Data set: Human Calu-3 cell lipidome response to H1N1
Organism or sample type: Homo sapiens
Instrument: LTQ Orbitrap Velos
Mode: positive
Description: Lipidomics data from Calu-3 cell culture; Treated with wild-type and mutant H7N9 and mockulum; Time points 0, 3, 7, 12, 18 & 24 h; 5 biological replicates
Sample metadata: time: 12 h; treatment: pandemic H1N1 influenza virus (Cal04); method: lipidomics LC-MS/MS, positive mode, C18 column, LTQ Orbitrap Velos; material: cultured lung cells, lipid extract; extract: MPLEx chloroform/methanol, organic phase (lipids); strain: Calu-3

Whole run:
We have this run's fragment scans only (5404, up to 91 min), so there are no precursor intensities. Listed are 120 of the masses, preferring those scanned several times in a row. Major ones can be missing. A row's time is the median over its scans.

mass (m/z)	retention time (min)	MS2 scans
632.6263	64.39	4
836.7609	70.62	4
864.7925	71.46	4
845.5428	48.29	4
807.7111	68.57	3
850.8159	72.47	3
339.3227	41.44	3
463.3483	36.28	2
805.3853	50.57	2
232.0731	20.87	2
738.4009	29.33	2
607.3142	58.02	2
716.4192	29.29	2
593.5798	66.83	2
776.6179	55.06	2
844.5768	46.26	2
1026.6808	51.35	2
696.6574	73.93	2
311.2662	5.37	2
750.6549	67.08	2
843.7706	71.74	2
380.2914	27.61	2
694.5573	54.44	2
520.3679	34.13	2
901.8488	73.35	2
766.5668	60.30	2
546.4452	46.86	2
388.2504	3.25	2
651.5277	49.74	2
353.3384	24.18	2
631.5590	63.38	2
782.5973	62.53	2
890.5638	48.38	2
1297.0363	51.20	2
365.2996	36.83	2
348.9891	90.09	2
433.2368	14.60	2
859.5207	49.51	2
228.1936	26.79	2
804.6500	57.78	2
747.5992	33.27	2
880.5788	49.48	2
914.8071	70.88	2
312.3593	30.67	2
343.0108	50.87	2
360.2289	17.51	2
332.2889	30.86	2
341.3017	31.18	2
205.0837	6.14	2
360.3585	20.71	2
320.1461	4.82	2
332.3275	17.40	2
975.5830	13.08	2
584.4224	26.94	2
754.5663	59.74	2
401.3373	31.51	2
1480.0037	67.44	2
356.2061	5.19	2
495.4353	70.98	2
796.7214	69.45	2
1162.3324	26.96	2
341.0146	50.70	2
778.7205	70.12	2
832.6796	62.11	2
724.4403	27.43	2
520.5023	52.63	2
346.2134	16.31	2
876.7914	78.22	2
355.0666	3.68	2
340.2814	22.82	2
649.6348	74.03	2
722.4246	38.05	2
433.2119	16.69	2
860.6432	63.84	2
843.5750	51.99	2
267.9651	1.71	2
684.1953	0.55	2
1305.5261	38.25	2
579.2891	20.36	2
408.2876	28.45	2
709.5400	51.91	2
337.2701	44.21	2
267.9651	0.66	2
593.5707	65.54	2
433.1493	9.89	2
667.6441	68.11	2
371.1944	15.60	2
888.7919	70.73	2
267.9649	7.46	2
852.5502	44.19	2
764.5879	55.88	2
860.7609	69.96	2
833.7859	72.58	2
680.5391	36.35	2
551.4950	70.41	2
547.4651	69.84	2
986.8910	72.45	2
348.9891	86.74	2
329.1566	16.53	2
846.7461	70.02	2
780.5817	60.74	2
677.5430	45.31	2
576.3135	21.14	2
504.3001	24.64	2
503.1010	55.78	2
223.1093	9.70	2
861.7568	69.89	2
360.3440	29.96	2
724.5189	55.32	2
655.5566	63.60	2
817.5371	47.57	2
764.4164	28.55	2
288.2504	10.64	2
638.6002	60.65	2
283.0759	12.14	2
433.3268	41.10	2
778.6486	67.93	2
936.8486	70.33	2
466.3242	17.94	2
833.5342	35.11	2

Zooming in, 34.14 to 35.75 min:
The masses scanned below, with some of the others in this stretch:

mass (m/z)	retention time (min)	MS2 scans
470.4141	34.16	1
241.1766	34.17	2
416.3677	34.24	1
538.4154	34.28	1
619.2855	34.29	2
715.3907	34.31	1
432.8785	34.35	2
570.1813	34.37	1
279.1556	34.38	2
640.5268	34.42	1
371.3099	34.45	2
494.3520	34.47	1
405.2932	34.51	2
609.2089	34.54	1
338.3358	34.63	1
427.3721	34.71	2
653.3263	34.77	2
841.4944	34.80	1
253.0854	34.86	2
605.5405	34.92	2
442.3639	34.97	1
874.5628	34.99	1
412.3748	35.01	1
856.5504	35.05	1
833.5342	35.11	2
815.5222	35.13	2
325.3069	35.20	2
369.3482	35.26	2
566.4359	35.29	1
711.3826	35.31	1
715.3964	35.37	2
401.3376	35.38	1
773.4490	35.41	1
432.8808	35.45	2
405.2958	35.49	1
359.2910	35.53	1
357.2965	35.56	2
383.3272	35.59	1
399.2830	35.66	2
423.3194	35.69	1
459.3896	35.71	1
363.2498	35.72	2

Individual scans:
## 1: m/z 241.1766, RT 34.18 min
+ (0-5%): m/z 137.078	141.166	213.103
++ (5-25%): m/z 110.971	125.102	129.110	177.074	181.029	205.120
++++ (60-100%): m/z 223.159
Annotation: Ion formula probably C14H25O3+. A better scan would help confirm this. Some main peaks are unassigned, so the spectrum may be mixed.

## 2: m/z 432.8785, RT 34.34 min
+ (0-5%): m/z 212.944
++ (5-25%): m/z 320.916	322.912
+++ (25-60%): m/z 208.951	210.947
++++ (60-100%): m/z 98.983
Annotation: Reads as inorganic or metal-containing ion. Estimated probability 0.80.

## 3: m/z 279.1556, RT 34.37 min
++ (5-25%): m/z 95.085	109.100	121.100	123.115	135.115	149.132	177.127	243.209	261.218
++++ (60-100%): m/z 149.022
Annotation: Likely formula C16H22O4 ([M+H]+, ion C16H23O4+). Estimated probability 0.97. Class: Benzene and substituted derivatives.

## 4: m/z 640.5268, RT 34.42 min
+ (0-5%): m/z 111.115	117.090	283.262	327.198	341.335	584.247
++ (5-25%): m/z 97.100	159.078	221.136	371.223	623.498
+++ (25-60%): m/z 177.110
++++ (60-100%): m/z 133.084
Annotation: [M+NH4]+ of C34H70O9; a weak lead is CCCCCCCCCCCCCCCCCCOCCOCCOCCOCCOCCOCCOCCOCCO or something close to it. Estimated probability 0.65. Class: Organooxygen compounds.

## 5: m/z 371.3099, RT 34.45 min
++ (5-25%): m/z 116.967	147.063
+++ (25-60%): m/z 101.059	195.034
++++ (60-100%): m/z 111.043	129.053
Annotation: Low-mass fragments fit 147.063 C6H11O4+, 129.053 C6H9O3+, 111.043 C6H7O2+, 101.059 C5H9O2+.

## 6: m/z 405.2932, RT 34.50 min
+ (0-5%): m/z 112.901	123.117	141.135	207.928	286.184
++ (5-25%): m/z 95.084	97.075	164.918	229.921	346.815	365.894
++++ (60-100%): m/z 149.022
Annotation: Low-mass fragments fit 97.075 C5H9N2+, 95.084 C7H11+.

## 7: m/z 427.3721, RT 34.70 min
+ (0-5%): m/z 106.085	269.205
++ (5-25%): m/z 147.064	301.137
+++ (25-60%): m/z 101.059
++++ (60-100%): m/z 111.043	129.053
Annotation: Likely formula C26H50O4 ([M+H]+, ion C26H51O4+). Estimated probability 0.99. Class: Fatty Acyls.
Ranked candidates for C26H50O4 [M+H]+: bis(8-methylnonyl) hexanedioate, CC(C)CCCCCCCOC(=O)CCCCC(=O)OCCCCCCCC(C)C (21%); didecyl hexanedioate, CCCCCCCCCCOC(=O)CCCCC(=O)OCCCCCCCCCC (8%); bis(5-methyl-2-propan-2-ylhexyl) hexanedioate, CC(C)CCC(COC(=O)CCCCC(=O)OCC(CCC(C)C)C(C)C)C(C)C (3%); something else (68%)

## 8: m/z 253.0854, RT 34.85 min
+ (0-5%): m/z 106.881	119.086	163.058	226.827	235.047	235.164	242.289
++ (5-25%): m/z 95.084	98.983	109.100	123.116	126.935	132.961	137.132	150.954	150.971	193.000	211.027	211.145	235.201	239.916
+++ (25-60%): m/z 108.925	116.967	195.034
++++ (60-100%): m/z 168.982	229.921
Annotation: Low-mass fragments fit 95.084 C7H11+.

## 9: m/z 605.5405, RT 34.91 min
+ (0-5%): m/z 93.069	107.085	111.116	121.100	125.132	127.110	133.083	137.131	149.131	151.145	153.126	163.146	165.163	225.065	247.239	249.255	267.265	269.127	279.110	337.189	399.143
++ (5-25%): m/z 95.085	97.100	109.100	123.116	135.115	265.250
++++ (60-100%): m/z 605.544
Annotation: Low-mass fragments fit 135.115 C10H15+, 123.116 C9H15+, 109.100 C8H13+, 97.100 C7H13+, 95.085 C7H11+. Candidate ion formulas, none certain: C34H73N2O6+, score 0.16.

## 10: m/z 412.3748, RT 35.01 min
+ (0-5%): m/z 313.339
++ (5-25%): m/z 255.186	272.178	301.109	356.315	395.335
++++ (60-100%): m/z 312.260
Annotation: Ion formula probably C25H50NO3+. A better scan would help confirm this. Some main peaks are unassigned, so the spectrum may be mixed.

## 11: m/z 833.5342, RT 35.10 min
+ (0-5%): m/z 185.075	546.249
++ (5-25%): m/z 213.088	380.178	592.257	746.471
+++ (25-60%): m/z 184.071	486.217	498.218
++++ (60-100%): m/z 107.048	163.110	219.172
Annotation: Low-mass fragments fit 163.110 C11H15O+, 107.048 C7H7O+.

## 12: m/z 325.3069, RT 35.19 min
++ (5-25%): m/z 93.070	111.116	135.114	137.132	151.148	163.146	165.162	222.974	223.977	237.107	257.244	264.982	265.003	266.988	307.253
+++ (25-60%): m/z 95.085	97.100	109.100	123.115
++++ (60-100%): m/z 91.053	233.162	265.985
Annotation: Losses from the precursor: C5H8 to 257.244. Ion formula probably C21H41O2+. The call may need more than this one scan. Estimated probability 0.75.
Ranked candidates for C21H40O2 [M+H]+: cyclobutyl heptadecanoate, CCCCCCCCCCCCCCCCC(=O)OC1CCC1 (11%); something else (89%)

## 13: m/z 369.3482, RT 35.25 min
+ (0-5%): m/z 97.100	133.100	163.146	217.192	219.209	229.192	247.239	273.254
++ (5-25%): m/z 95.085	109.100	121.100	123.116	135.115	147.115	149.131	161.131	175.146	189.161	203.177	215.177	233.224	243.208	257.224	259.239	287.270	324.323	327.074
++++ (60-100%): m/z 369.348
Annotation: Likely formula C27H46O ([M+H-H2O]+, ion C27H45+). Estimated probability 0.83. Class: Steroids and steroid derivatives.
Ranked candidates: 5-beta-cholestan-3-beta,6-beta-diol, CC(C)CCCC(C)C1CCC2C3CC(O)C4CC(O)CCC4(C)C3CCC12C as [M+H-2H2O]+ (4%); Cholesterol, CC(C)CCCC(C)C1CCC2C3CC=C4CC(O)CCC4(C)C3CCC12C as [M+H-H2O]+ (3%); CCCCCCC(C)C1CCC2C3CC=C4CC(O)CCC4(C)C3CCC12C as [M+H-H2O]+ (3%); something else (90%)

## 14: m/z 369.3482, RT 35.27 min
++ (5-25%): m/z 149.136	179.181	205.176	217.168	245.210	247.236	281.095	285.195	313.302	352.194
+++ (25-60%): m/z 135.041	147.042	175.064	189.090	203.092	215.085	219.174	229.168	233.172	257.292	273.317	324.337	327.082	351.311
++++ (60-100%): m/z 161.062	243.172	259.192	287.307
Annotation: The ion is C27H45+. A better scan would help confirm this. Some main peaks are unassigned, so the spectrum may be mixed.

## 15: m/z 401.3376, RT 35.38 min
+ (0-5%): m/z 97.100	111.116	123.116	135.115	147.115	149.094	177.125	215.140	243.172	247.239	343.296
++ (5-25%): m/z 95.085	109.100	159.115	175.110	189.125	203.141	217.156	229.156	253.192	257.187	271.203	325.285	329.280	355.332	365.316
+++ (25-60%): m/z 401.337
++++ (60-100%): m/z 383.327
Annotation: The ion is C27H45O2+. Estimated probability 1.00. Class: Steroids and steroid derivatives.

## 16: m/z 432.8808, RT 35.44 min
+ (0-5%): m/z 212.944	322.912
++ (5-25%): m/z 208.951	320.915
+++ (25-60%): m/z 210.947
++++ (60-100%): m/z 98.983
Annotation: Reads as inorganic or metal-containing ion. Estimated probability 0.80.

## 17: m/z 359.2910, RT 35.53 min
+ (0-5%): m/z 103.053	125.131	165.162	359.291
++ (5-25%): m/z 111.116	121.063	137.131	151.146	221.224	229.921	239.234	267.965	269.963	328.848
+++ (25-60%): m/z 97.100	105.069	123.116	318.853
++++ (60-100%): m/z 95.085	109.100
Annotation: The ion is C24H39O2+. Estimated probability 0.99.
Ranked candidates: 1-Phenyloctadecane-1,3-dione, CCCCCCCCCCCCCCCC(=O)CC(=O)c1ccccc1 as [M+H]+ (13%); [(2R)-2-hydroxy-2-phenylethyl] hexadecanoate, CCCCCCCCCCCCCCCC(=O)OCC(O)c1ccccc1 as [M+H-H2O]+ (4%); (4-ethenylphenyl) hexadecanoate, C=Cc1ccc(OC(=O)CCCCCCCCCCCCCCC)cc1 as [M+H]+ (3%); [(Z)-2-phenylethenyl] hexadecanoate, CCCCCCCCCCCCCCCC(=O)OC=Cc1ccccc1 as [M+H]+ (in silico) (3%); something else (77%)

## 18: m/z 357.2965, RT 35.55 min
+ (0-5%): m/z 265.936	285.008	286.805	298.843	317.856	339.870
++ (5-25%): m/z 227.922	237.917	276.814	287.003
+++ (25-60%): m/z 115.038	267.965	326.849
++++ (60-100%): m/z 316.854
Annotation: Ion formula probably C21H41O4+. Some main peaks are unassigned, so the spectrum may be mixed.

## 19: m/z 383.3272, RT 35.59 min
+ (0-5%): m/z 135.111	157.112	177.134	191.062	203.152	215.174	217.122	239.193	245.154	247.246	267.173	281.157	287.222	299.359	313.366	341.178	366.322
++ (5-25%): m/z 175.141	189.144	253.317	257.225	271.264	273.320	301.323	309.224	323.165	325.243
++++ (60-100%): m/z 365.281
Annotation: The ion is C27H43O+. A better scan would help confirm this. Some main peaks are unassigned, so the spectrum may be mixed.

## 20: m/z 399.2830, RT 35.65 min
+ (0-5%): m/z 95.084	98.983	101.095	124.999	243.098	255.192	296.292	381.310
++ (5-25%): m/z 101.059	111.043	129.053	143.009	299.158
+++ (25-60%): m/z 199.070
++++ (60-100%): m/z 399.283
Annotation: Low-mass fragments fit 129.053 C6H9O3+, 111.043 C6H7O2+, 101.095 C6H13O+, 101.059 C5H9O2+. Candidate ion formulas, none certain: C24H40NaO3+, score 0.49.

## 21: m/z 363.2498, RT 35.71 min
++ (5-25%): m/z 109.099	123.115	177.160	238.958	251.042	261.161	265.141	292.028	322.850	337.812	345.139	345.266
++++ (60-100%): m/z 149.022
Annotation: Likely formula C22H34O4 ([M+H]+, ion C22H35O4+). Estimated probability 0.83. Class: Benzene and substituted derivatives.
Ranked candidates for C22H34O4 [M+H]+: Diheptyl phthalate, CCCCCCCOC(=O)c1ccccc1C(=O)OCCCCCCC (14%); Diisoheptyl phthalate, CC(C)CCCCOC(=O)c1ccccc1C(=O)OCCCCC(C)C (8%); 2-(12-methyltridecoxycarbonyl)benzoic acid, CC(C)CCCCCCCCCCCOC(=O)c1ccccc1C(=O)O (3%); something else (75%)

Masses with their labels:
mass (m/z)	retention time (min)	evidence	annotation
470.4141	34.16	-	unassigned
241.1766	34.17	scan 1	tentatively C14H25O3+ (the spectrum may be mixed)
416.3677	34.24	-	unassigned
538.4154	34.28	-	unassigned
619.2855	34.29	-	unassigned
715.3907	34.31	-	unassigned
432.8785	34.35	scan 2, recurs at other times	probably an inorganic or metal-containing ion (perhaps background, or a peak's tail)
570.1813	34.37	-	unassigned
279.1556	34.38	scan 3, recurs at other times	probably C16H22O4 [M+H]+ (perhaps background, or a peak's tail)
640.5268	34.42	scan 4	tentatively CCCCCCCCCCCCCCCCCCOCCOCCOCCOCCOCCOCCOCCOCCO or an isomer, C34H70O9 [M+NH4]+, usually a lab contaminant
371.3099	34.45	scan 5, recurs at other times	unassigned (perhaps background, or a peak's tail)
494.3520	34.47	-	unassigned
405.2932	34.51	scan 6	unassigned
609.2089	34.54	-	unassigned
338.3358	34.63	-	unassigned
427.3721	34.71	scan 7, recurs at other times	probably C26H50O4 [M+H]+ (perhaps background, or a peak's tail)
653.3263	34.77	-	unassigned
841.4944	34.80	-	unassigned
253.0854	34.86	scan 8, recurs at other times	unassigned (perhaps background, or a peak's tail)
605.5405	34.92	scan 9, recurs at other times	unassigned (perhaps background, or a peak's tail)
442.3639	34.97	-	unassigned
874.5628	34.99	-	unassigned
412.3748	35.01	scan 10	tentatively C25H50NO3+ (the spectrum may be mixed)
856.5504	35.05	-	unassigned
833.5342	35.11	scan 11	unassigned
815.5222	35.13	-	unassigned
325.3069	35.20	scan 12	tentatively C21H41O2+
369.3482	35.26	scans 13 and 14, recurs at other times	probably C27H46O [M+H-H2O]+ (perhaps background, or a peak's tail)
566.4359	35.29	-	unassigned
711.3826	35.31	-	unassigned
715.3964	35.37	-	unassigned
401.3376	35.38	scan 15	C27H45O2+
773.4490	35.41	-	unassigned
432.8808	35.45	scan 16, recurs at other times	probably an inorganic or metal-containing ion (perhaps background, or a peak's tail)
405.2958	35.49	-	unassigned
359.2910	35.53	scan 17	C24H39O2+
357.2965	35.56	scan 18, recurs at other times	tentatively C21H41O4+ (the spectrum may be mixed) (perhaps background, or a peak's tail)
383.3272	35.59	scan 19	probably C27H43O+ (the spectrum may be mixed)
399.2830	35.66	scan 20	unassigned
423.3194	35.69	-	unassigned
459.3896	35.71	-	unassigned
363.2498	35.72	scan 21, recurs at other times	probably C22H34O4 [M+H]+ (perhaps background, or a peak's tail)